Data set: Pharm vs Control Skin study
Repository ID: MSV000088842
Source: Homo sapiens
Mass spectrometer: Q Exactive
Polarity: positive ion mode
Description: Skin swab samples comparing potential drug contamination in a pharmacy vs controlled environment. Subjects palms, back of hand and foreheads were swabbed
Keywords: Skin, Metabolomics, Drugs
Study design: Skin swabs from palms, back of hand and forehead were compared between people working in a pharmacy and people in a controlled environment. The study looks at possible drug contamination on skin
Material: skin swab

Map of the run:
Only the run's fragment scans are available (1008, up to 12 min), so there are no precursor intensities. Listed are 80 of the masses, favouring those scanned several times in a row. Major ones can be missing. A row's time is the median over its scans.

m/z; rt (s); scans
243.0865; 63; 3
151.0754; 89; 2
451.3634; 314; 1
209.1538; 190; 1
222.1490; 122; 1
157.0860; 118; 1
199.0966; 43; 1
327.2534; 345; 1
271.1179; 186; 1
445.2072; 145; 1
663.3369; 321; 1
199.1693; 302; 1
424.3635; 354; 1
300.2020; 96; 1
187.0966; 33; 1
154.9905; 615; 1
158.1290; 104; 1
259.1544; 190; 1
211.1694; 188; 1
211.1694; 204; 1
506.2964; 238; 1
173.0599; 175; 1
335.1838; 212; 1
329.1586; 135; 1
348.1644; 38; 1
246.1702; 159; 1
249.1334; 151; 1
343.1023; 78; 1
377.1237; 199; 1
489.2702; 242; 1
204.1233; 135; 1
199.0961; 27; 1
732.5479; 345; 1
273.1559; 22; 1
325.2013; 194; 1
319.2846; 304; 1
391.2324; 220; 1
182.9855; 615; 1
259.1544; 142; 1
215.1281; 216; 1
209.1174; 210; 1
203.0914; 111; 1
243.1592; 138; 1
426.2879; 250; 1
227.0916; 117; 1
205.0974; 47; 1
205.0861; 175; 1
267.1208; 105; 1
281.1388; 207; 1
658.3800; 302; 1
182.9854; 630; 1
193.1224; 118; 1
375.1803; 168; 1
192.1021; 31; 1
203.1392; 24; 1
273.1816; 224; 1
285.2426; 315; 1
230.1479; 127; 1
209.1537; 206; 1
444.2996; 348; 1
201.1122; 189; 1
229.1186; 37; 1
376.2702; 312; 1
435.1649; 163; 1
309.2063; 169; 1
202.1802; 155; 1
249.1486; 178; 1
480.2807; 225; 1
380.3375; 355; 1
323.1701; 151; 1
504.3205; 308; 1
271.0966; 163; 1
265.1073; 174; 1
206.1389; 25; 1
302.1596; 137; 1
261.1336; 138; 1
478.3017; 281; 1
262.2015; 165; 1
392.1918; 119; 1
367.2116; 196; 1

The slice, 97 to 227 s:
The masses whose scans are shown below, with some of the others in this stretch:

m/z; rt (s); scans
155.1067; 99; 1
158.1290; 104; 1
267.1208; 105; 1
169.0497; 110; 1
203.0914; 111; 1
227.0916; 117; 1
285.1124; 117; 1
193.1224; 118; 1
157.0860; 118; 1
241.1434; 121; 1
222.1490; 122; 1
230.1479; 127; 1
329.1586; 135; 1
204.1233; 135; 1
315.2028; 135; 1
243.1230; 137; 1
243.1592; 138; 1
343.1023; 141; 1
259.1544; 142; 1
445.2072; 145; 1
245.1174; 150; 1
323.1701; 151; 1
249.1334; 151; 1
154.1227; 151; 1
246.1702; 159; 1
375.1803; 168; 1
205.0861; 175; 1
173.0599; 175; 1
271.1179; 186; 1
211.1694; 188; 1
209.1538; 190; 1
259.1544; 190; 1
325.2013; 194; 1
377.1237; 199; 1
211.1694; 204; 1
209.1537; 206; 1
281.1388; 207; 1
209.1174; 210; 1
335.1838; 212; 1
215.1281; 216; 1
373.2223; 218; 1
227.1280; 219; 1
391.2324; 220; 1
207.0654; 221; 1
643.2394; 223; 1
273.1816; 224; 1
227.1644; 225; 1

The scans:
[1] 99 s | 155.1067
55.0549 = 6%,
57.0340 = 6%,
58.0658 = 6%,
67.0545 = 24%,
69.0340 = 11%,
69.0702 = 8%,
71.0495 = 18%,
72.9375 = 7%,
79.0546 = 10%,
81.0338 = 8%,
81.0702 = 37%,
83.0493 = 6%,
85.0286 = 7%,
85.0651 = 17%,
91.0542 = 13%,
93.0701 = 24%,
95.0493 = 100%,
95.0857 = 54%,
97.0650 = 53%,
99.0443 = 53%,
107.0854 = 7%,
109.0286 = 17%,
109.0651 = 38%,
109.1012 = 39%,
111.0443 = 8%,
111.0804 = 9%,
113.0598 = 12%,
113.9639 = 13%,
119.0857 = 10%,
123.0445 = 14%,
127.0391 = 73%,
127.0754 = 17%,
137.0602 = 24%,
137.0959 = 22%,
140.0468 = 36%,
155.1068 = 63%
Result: Likely formula C9H14O2 ([M+H]+, ion C9H15O2+). Confidence 0.83.
Peaks: 55.0549 C4H7+; 57.0340 C3H5O+ loss of C6H10O; 67.0545 C5H7+ loss of C4H8O2; 69.0340 C4H5O+ loss of C5H10O; 69.0702 C5H9+ loss of C4H6O2; 71.0495 C4H7O+ loss of C5H8O; 79.0546 C6H7+ loss of C3H8O2; 81.0338 C5H5O+ loss of C4H10O; 81.0702 C6H9+ loss of C3H6O2; 83.0493 C5H7O+ loss of C4H8O; 85.0286 C4H5O2+ loss of C5H10; 85.0651 C5H9O+ loss of C4H6O; 91.0542 C7H7+; 93.0701 C7H9+ loss of C2H6O2; 95.0493 C6H7O+ loss of C3H8O; 95.0857 C7H11+ loss of C2H4O2; 97.0650 C6H9O+ loss of C3H6O; 99.0443 C5H7O2+ loss of C4H8; 107.0854 C8H11+ loss of CH4O2; 109.0651 C7H9O+ loss of C2H6O; 109.1012 C8H13+ loss of CH2O2; 111.0443 C6H7O2+ loss of C3H8; 111.0804 C7H11O+ loss of C2H4O; 113.0598 C6H9O2+ loss of C3H6; 119.0857 C9H11+ loss of 2 H2O; 127.0754 C7H11O2+ loss of C2H4; 137.0959 C9H13O+ loss of H2O; 155.1068 C9H15O2+ precursor

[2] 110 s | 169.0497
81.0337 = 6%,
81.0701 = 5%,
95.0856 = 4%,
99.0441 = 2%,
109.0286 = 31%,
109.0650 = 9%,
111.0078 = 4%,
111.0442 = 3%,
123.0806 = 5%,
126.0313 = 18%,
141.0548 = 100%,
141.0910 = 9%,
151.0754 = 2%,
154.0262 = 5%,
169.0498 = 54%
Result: Likely formula C8H8O4 ([M+H]+, ion C8H9O4+). Confidence 0.83.
Peaks: 81.0337 C5H5O+ loss of C3H4O3; 81.0701 C6H9+ loss of C2O4; 109.0286 C6H5O2+ loss of C2H4O2; 126.0313 C6H6O3+•; 141.0548 C7H9O3+ loss of CO; 169.0498 C8H9O4+ precursor

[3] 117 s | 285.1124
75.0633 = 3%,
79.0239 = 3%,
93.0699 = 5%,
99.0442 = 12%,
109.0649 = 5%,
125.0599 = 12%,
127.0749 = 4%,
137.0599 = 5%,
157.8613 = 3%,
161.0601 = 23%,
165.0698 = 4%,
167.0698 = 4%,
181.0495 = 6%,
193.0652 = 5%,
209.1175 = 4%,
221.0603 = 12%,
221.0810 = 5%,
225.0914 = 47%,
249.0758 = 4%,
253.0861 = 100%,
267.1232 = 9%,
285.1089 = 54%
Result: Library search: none. Candidate ion formulas, none certain: C17H17O4+, score 0.86. Top candidate: [M+H]+ of C17H16O4. Assuming C17H17O4+: assigned product ions: 253.0861 C16H13O3+, 225.0914 C15H13O2+, 221.0810 C12H13O4+, 221.0603 C15H9O2+, 193.0652 C14H9O+, 181.0495 C9H9O4+, 161.0601 C10H9O2+, 137.0599 C8H9O2+, 125.0599 C7H9O2+, 109.0649 C7H9O+, 99.0442 C5H7O2+, 93.0699 C7H9+. Precursor loses CH4O to 253.0861, C2H4O2 to 225.0914.

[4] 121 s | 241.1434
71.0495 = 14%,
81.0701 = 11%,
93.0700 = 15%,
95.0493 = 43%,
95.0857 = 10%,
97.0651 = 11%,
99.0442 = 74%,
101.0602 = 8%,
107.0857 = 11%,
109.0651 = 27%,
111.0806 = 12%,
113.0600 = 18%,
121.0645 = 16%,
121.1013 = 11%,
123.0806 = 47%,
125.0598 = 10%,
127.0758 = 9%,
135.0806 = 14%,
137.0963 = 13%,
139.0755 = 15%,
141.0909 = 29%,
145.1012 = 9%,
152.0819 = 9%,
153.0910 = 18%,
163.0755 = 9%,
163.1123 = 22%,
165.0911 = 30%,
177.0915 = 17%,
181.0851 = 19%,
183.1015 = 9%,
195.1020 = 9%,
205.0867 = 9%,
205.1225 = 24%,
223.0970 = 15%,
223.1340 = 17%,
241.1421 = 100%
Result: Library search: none. Candidate ion formulas, none certain: C13H21O4+, score 0.90. Top candidate: [M+H]+ of C13H20O4. Assuming C13H21O4+: assigned ions: 223.1340 C13H19O3+, 205.1225 C13H17O2+, 195.1020 C11H15O3+, 183.1015 C10H15O3+, 177.0915 C11H13O2+, 165.0911 C10H13O2+, 163.1123 C11H15O+, 163.0755 C10H11O2+, 153.0910 C9H13O2+, 145.1012 C11H13+, 141.0909 C8H13O2+, 139.0755 C8H11O2+, 137.0963 C9H13O+, 135.0806 C9H11O+, 127.0758 C7H11O2+, 125.0598 C7H9O2+, 121.1013 C9H13+, 121.0645 C8H9O+, 113.0600 C6H9O2+, 111.0806 C7H11O+, 109.0651 C7H9O+, 107.0857 C8H11+, 101.0602 C5H9O2+, 99.0442 C5H7O2+, 97.0651 C6H9O+, 95.0857 C7H11+, 95.0493 C6H7O+, 93.0700 C7H9+, 81.0701 C6H9+, 71.0495 C4H7O+. Precursor loses H2O to 223.1340, 2 H2O to 205.1225, C2H6O to 195.1020, C6H10O4 to 95.0857.

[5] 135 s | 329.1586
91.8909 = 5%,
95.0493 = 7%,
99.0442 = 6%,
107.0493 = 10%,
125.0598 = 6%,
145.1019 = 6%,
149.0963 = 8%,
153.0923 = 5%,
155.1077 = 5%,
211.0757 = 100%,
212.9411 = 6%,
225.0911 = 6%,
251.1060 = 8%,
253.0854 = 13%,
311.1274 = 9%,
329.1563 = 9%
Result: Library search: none. Formula: undetermined. Low-mass fragments fit 149.0963 C10H13O+, 145.1019 C11H13+, 125.0598 C7H9O2+, 107.0493 C7H7O+, 99.0442 C5H7O2+, 95.0493 C6H7O+.

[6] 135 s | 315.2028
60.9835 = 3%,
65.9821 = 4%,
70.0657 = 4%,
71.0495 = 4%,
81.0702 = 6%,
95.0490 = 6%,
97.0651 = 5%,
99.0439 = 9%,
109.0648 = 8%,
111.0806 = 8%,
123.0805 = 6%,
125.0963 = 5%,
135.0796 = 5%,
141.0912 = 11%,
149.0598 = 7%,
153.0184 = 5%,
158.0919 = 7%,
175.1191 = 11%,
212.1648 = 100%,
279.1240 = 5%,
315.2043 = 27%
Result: Tentative composition C14H27N4O4+. Confidence 0.73. Likely class: Carboxylic acids and derivatives.
Peaks: 71.0495 C4H7O+; 81.0702 C6H9+; 95.0490 C6H7O+; 97.0651 C6H9O+; 99.0439 C5H7O2+; 109.0648 C7H9O+; 111.0806 C7H11O+; 125.0963 C8H13O+; 141.0912 C8H13O2+; 149.0598 C9H9O2+; 153.0184 C7H5O4+; 158.0919 C6H12N3O2+; 175.1191 C6H15N4O2+; 212.1648 C12H22NO2+; 315.2043 C14H27N4O4+ precursor

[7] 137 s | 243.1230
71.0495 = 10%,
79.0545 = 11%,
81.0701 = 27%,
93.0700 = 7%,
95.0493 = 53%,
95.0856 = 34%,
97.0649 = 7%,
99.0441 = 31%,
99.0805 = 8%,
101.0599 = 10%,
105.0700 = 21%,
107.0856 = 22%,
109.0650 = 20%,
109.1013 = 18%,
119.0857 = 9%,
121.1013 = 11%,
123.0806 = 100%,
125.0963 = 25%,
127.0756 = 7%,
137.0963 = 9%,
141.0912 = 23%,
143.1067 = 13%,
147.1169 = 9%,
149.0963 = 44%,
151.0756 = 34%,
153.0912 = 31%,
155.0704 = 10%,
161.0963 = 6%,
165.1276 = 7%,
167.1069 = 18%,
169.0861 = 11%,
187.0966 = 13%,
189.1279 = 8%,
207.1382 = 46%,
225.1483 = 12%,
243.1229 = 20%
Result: Likely formula C12H18O5 ([M+H]+, ion C12H19O5+). Confidence 0.87.
Peaks: 71.0495 C4H7O+; 79.0545 C6H7+; 81.0701 C6H9+; 93.0700 C7H9+; 95.0493 C6H7O+; 95.0856 C7H11+; 97.0649 C6H9O+; 99.0441 C5H7O2+; 99.0805 C6H11O+; 101.0599 C5H9O2+; 105.0700 C8H9+; 107.0856 C8H11+; 109.0650 C7H9O+; 109.1013 C8H13+; 119.0857 C9H11+; 121.1013 C9H13+; 125.0963 C8H13O+; 127.0756 C7H11O2+; 137.0963 C9H13O+; 141.0912 C8H13O2+; 143.1067 C8H15O2+; 147.1169 C11H15+ loss of CH4O5; 149.0963 C10H13O+ loss of C2H6O4; 151.0756 C9H11O2+ loss of C3H8O3; 153.0912 C9H13O2+ loss of C3H6O3; 155.0704 C8H11O3+ loss of C4H8O2; 161.0963 C11H13O+; 165.1276 C11H17O+ loss of CH2O4; 167.1069 C10H15O2+ loss of C2H4O3; 169.0861 C9H13O3+ loss of C3H6O2; 187.0966 C9H15O4+ loss of C3H4O; 243.1229 C12H19O5+ precursor

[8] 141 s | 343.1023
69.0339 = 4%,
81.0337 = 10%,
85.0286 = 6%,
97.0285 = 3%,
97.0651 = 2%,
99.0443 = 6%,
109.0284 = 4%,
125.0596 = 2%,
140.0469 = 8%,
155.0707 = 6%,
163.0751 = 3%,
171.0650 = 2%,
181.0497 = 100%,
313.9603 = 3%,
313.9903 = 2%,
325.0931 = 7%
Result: Tentatively COc1cc(C(=O)OCC2OC(O)C(O)C(O)C2O)cc(OC)c1O or a related isomer (C15H20O10, [M+H-H2O]+). Confidence 0.58. Likely class: Tannins.
Peaks: 81.0337 C5H5O+; 85.0286 C4H5O2+; 99.0443 C5H7O2+; 109.0284 C6H5O2+; 155.0707 C8H11O3+; 181.0497 C9H9O4+; 325.0931 C15H17O8+ loss of H2O

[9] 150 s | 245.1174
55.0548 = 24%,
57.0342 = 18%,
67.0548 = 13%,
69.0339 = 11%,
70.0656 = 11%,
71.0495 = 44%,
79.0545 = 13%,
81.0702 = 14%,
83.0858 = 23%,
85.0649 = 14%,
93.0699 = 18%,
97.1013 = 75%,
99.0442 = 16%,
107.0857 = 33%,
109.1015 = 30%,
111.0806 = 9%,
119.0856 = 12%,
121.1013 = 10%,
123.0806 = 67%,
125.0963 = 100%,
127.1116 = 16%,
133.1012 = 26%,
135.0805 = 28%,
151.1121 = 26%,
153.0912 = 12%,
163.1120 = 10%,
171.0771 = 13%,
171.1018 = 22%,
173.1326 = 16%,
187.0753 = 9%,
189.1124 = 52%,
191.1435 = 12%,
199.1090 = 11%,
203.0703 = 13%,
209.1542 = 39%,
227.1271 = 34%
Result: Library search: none. Formula: undetermined. Precursor loses C3H6 to 203.0703. Low-mass fragments fit 173.1326 C13H17+, 163.1120 C11H15O+, 153.0912 C9H13O2+, 151.1121 C10H15O+, 135.0805 C9H11O+, 133.1012 C10H13+, 125.0963 C8H13O+, 121.1013 C9H13+, 119.0856 C9H11+, 111.0806 C7H11O+, 109.1015 C8H13+, 107.0857 C8H11+, 99.0442 C5H7O2+, 97.1013 C7H13+, 93.0699 C7H9+, 85.0649 C5H9O+, 83.0858 C6H11+, 81.0702 C6H9+, 79.0545 C6H7+, 71.0495 C4H7O+, 70.0656 C4H8N+, 69.0339 C4H5O+, 67.0548 C5H7+.

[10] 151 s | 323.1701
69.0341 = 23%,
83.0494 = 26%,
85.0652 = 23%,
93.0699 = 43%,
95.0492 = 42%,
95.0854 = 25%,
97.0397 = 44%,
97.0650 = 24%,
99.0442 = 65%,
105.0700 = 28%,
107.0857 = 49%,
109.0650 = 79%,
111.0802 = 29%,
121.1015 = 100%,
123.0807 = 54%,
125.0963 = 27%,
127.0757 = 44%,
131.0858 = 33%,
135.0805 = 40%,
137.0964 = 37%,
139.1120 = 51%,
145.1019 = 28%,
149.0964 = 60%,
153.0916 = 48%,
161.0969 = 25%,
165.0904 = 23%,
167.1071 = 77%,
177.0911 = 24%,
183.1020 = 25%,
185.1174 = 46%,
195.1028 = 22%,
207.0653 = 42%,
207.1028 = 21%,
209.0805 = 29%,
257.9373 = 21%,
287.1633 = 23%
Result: Likely formula C14H26O8 ([M+H]+, ion C14H27O8+). Confidence 0.82.
Peaks: 69.0341 C4H5O+; 83.0494 C5H7O+; 85.0652 C5H9O+; 93.0699 C7H9+; 95.0492 C6H7O+; 95.0854 C7H11+; 97.0650 C6H9O+; 99.0442 C5H7O2+; 105.0700 C8H9+; 107.0857 C8H11+; 109.0650 C7H9O+; 111.0802 C7H11O+; 121.1015 C9H13+; 125.0963 C8H13O+; 127.0757 C7H11O2+; 131.0858 C10H11+; 135.0805 C9H11O+; 137.0964 C9H13O+; 139.1120 C9H15O+; 145.1019 C11H13+; 149.0964 C10H13O+; 153.0916 C9H13O2+; 161.0969 C11H13O+; 165.0904 C10H13O2+; 167.1071 C10H15O2+; 177.0911 C11H13O2+; 185.1174 C10H17O3+; 195.1028 C11H15O3+; 207.0653 C11H11O4+; 207.1028 C12H15O3+; 209.0805 C11H13O4+

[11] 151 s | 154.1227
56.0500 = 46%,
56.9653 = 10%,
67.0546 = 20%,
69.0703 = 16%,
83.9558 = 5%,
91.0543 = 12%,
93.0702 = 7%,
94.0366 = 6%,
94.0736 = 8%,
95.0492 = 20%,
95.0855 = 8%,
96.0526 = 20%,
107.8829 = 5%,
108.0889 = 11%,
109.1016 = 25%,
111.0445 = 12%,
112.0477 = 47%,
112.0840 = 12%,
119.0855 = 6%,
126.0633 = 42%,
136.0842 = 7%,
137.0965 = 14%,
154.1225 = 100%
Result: Composition C9H16NO+; not identified further.

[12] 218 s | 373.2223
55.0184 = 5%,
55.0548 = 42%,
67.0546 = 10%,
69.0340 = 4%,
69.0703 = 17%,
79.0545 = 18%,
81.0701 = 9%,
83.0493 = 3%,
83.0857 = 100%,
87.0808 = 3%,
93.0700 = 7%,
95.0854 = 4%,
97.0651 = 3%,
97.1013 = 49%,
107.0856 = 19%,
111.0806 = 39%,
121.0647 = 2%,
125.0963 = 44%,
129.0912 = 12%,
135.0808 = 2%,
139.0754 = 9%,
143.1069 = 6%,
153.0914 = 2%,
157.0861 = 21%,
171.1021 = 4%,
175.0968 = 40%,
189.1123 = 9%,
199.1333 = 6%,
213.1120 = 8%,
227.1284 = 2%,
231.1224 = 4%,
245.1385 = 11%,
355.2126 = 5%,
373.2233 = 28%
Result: Tentative composition C19H33O7+. Confidence 0.88.
Peaks: 55.0184 C3H3O+; 55.0548 C4H7+; 67.0546 C5H7+; 69.0340 C4H5O+; 69.0703 C5H9+; 79.0545 C6H7+; 81.0701 C6H9+; 83.0857 C6H11+; 93.0700 C7H9+; 95.0854 C7H11+; 97.1013 C7H13+; 107.0856 C8H11+; 111.0806 C7H11O+; 125.0963 C8H13O+; 129.0912 C7H13O2+; 139.0754 C8H11O2+; 143.1069 C8H15O2+; 157.0861 C8H13O3+; 175.0968 C8H15O4+; 189.1123 C9H17O4+; 199.1333 C11H19O3+; 213.1120 C11H17O4+; 245.1385 C12H21O5+; 355.2126 C19H31O6+ loss of H2O; 373.2233 C19H33O7+ precursor

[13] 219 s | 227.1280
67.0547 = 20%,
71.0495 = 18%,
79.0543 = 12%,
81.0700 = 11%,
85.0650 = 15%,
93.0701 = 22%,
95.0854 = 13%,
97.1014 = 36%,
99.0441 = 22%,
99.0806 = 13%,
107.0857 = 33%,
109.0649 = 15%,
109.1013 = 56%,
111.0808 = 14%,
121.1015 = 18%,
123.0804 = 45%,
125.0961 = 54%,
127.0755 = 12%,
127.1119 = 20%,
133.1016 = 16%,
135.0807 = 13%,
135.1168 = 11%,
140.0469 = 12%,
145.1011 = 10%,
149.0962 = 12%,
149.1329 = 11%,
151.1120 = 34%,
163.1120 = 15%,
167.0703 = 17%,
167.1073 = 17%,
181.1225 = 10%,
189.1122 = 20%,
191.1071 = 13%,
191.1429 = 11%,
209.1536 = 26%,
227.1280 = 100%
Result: Composition C12H19O4+; not identified further. Confidence 1.00.
Peaks: 67.0547 C5H7+; 71.0495 C4H7O+; 79.0543 C6H7+; 81.0700 C6H9+; 85.0650 C5H9O+; 93.0701 C7H9+; 95.0854 C7H11+; 97.1014 C7H13+; 99.0441 C5H7O2+; 99.0806 C6H11O+; 107.0857 C8H11+; 109.0649 C7H9O+; 109.1013 C8H13+; 111.0808 C7H11O+; 121.1015 C9H13+; 125.0961 C8H13O+; 127.0755 C7H11O2+; 127.1119 C8H15O+; 133.1016 C10H13+ loss of C2H6O4; 135.0807 C9H11O+ loss of C3H8O3; 135.1168 C10H15+ loss of C2H4O4; 140.0469 C7H8O3+•; 145.1011 C11H13+; 149.0962 C10H13O+ loss of C2H6O3; 149.1329 C11H17+ loss of CH2O4; 151.1120 C10H15O+ loss of C2H4O3; 163.1120 C11H15O+ loss of CH2O2 + H2O; 167.0703 C9H11O3+ loss of C3H8O; 167.1073 C10H15O2+ loss of C2H4O2; 181.1225 C11H17O2+ loss of CH2O2; 189.1122 C9H17O4+ loss of C3H2; 191.1071 C12H15O2+ loss of 2 H2O; 227.1280 C12H19O4+ precursor

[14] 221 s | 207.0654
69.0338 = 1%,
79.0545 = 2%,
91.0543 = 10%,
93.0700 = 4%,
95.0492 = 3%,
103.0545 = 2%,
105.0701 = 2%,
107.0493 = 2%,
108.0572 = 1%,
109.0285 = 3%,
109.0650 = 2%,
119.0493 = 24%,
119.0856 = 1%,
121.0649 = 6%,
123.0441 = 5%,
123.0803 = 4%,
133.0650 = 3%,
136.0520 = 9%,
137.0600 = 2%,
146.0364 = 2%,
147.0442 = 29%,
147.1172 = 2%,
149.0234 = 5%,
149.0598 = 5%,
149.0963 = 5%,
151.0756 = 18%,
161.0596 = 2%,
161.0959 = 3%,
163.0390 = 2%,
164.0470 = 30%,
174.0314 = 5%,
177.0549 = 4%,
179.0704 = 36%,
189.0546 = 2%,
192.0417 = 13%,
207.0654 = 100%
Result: Likely formula C11H10O4 ([M+H]+, ion C11H11O4+). Confidence 0.95.
Peaks: 69.0338 C4H5O+; 79.0545 C6H7+; 91.0543 C7H7+; 93.0700 C7H9+; 95.0492 C6H7O+; 103.0545 C8H7+; 105.0701 C8H9+; 107.0493 C7H7O+; 109.0285 C6H5O2+ loss of C5H6O2; 109.0650 C7H9O+ loss of C4H2O3; 119.0493 C8H7O+ loss of C3H4O3; 119.0856 C9H11+ loss of C2O4; 121.0649 C8H9O+ loss of C3H2O3; 123.0441 C7H7O2+ loss of C4H4O2; 133.0650 C9H9O+ loss of C2H2O3; 136.0520 C8H8O2+•; 137.0600 C8H9O2+ loss of C3H2O2; 147.0442 C9H7O2+ loss of C2H4O2; 149.0234 C8H5O3+ loss of C3H6O; 149.0598 C9H9O2+ loss of C2H2O2; 151.0756 C9H11O2+ loss of C2O2; 161.0596 C10H9O2+ loss of CH2O2; 163.0390 C9H7O3+ loss of C2H4O; 164.0470 C9H8O3+•; 174.0314 C10H6O3+•; 177.0549 C10H9O3+ loss of CH2O; 179.0704 C10H11O3+ loss of CO; 189.0546 C11H9O3+ loss of H2O; 192.0417 C10H8O4+•; 207.0654 C11H11O4+ precursor

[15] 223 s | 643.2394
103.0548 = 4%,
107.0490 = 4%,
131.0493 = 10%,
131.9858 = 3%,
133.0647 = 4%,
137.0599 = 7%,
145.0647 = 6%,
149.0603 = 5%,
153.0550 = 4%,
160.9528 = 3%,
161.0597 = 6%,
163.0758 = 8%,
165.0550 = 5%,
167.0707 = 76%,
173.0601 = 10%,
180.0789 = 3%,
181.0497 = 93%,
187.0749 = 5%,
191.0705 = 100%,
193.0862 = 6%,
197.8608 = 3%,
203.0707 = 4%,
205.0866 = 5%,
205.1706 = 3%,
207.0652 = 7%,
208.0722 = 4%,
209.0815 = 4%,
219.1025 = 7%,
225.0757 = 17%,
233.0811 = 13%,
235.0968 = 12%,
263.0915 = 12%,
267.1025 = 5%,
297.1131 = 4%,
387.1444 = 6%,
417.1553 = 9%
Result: [M+H]+, C33H38O13, COc1cc(C(=O)C(CO)Oc2c(OC)cc(C3OCC4C(c5cc(OC)c(O)c(OC)c5)OCC34)cc2OC)cc(OC)c1O, HDPP-syringaresinol [level 2].
Peaks: 103.0548 C8H7+; 107.0490 C7H7O+; 131.0493 C9H7O+; 133.0647 C9H9O+; 137.0599 C8H9O2+; 145.0647 C10H9O+; 149.0603 C9H9O2+; 153.0550 C8H9O3+; 161.0597 C10H9O2+; 163.0758 C10H11O2+; 165.0550 C9H9O3+; 167.0707 C9H11O3+; 173.0601 C11H9O2+; 181.0497 C9H9O4+; 187.0749 C12H11O2+; 191.0705 C11H11O3+; 193.0862 C11H13O3+; 203.0707 C12H11O3+; 205.0866 C12H13O3+; 207.0652 C11H11O4+; 209.0815 C11H13O4+; 219.1025 C13H15O3+; 225.0757 C11H13O5+; 233.0811 C13H13O4+; 235.0968 C13H15O4+; 263.0915 C14H15O5+; 267.1025 C17H15O3+; 297.1131 C18H17O4+; 417.1553 C22H25O8+

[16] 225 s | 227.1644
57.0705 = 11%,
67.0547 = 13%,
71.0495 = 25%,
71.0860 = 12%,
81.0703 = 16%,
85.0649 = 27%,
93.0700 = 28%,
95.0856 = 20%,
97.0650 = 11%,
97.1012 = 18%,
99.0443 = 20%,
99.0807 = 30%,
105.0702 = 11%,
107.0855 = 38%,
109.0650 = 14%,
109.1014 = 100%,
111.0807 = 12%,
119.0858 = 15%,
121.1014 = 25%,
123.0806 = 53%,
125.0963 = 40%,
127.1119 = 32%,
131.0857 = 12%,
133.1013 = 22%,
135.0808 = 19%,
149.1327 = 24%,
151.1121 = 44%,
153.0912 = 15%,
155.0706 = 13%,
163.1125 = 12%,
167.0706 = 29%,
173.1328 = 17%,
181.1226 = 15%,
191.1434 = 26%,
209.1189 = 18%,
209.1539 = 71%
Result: Likely formula C13H22O3 ([M+H]+, ion C13H23O3+). Confidence 0.86.
Ranked candidates for C13H22O3 [M+H]+: 6,6-dimethyl-2,5,10-undecanetrione, CC(=O)CCCC(C)(C)C(=O)CCC(C)=O 14%; not listed 86%
Peaks: 57.0705 C4H9+; 67.0547 C5H7+; 71.0495 C4H7O+; 71.0860 C5H11+; 81.0703 C6H9+; 85.0649 C5H9O+; 93.0700 C7H9+; 95.0856 C7H11+; 97.0650 C6H9O+; 97.1012 C7H13+; 99.0443 C5H7O2+; 99.0807 C6H11O+; 105.0702 C8H9+; 107.0855 C8H11+; 109.0650 C7H9O+; 109.1014 C8H13+; 111.0807 C7H11O+; 119.0858 C9H11+; 121.1014 C9H13+; 125.0963 C8H13O+; 127.1119 C8H15O+; 131.0857 C10H11+; 133.1013 C10H13+; 149.1327 C11H17+ loss of C2H6O3; 151.1121 C10H15O+ loss of C3H8O2; 153.0912 C9H13O2+ loss of C4H10O; 155.0706 C8H11O3+ loss of C5H12; 163.1125 C11H15O+; 173.1328 C13H17+ loss of 3 H2O; 181.1226 C11H17O2+ loss of C2H6O; 191.1434 C13H19O+ loss of 2 H2O; 209.1539 C13H21O2+ loss of H2O

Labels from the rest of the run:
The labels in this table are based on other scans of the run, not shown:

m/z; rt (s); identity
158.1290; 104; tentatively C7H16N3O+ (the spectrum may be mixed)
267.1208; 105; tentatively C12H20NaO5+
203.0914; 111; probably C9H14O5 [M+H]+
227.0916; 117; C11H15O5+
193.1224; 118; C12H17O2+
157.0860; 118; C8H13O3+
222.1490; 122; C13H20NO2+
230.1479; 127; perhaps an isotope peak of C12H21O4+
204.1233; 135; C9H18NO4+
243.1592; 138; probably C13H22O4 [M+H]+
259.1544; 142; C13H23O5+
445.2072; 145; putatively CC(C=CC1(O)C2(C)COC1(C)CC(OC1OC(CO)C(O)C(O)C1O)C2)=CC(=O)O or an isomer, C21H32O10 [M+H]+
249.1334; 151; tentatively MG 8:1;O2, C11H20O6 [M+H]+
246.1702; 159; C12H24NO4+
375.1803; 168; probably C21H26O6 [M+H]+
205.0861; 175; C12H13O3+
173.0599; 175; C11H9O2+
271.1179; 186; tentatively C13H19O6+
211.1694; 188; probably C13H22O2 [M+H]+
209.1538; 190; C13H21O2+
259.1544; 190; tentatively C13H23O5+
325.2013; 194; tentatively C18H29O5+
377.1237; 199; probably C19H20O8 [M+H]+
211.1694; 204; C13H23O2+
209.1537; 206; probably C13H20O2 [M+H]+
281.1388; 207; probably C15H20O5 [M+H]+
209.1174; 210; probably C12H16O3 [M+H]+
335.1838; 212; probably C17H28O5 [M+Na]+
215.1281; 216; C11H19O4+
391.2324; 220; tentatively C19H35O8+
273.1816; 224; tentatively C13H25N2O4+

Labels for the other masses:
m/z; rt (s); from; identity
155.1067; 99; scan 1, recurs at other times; probably C9H14O2 [M+H]+ (perhaps background, or a peak's tail)
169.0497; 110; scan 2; probably C8H8O4 [M+H]+
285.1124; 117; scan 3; no label
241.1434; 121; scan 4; no label
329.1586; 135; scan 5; no label
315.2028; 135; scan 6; tentatively C14H27N4O4+
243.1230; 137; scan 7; probably C12H18O5 [M+H]+
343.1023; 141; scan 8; tentatively COc1cc(C(=O)OCC2OC(O)C(O)C(O)C2O)cc(OC)c1O or an isomer, C15H20O10 [M+H-H2O]+
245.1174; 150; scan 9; no label
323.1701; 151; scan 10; probably C14H26O8 [M+H]+
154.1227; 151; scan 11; probably C9H16NO+
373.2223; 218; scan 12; tentatively C19H33O7+
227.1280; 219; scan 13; C12H19O4+
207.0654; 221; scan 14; probably C11H10O4 [M+H]+
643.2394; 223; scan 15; putatively HDPP-syringaresinol, C33H38O13 [M+H]+
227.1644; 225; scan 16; probably C13H22O3 [M+H]+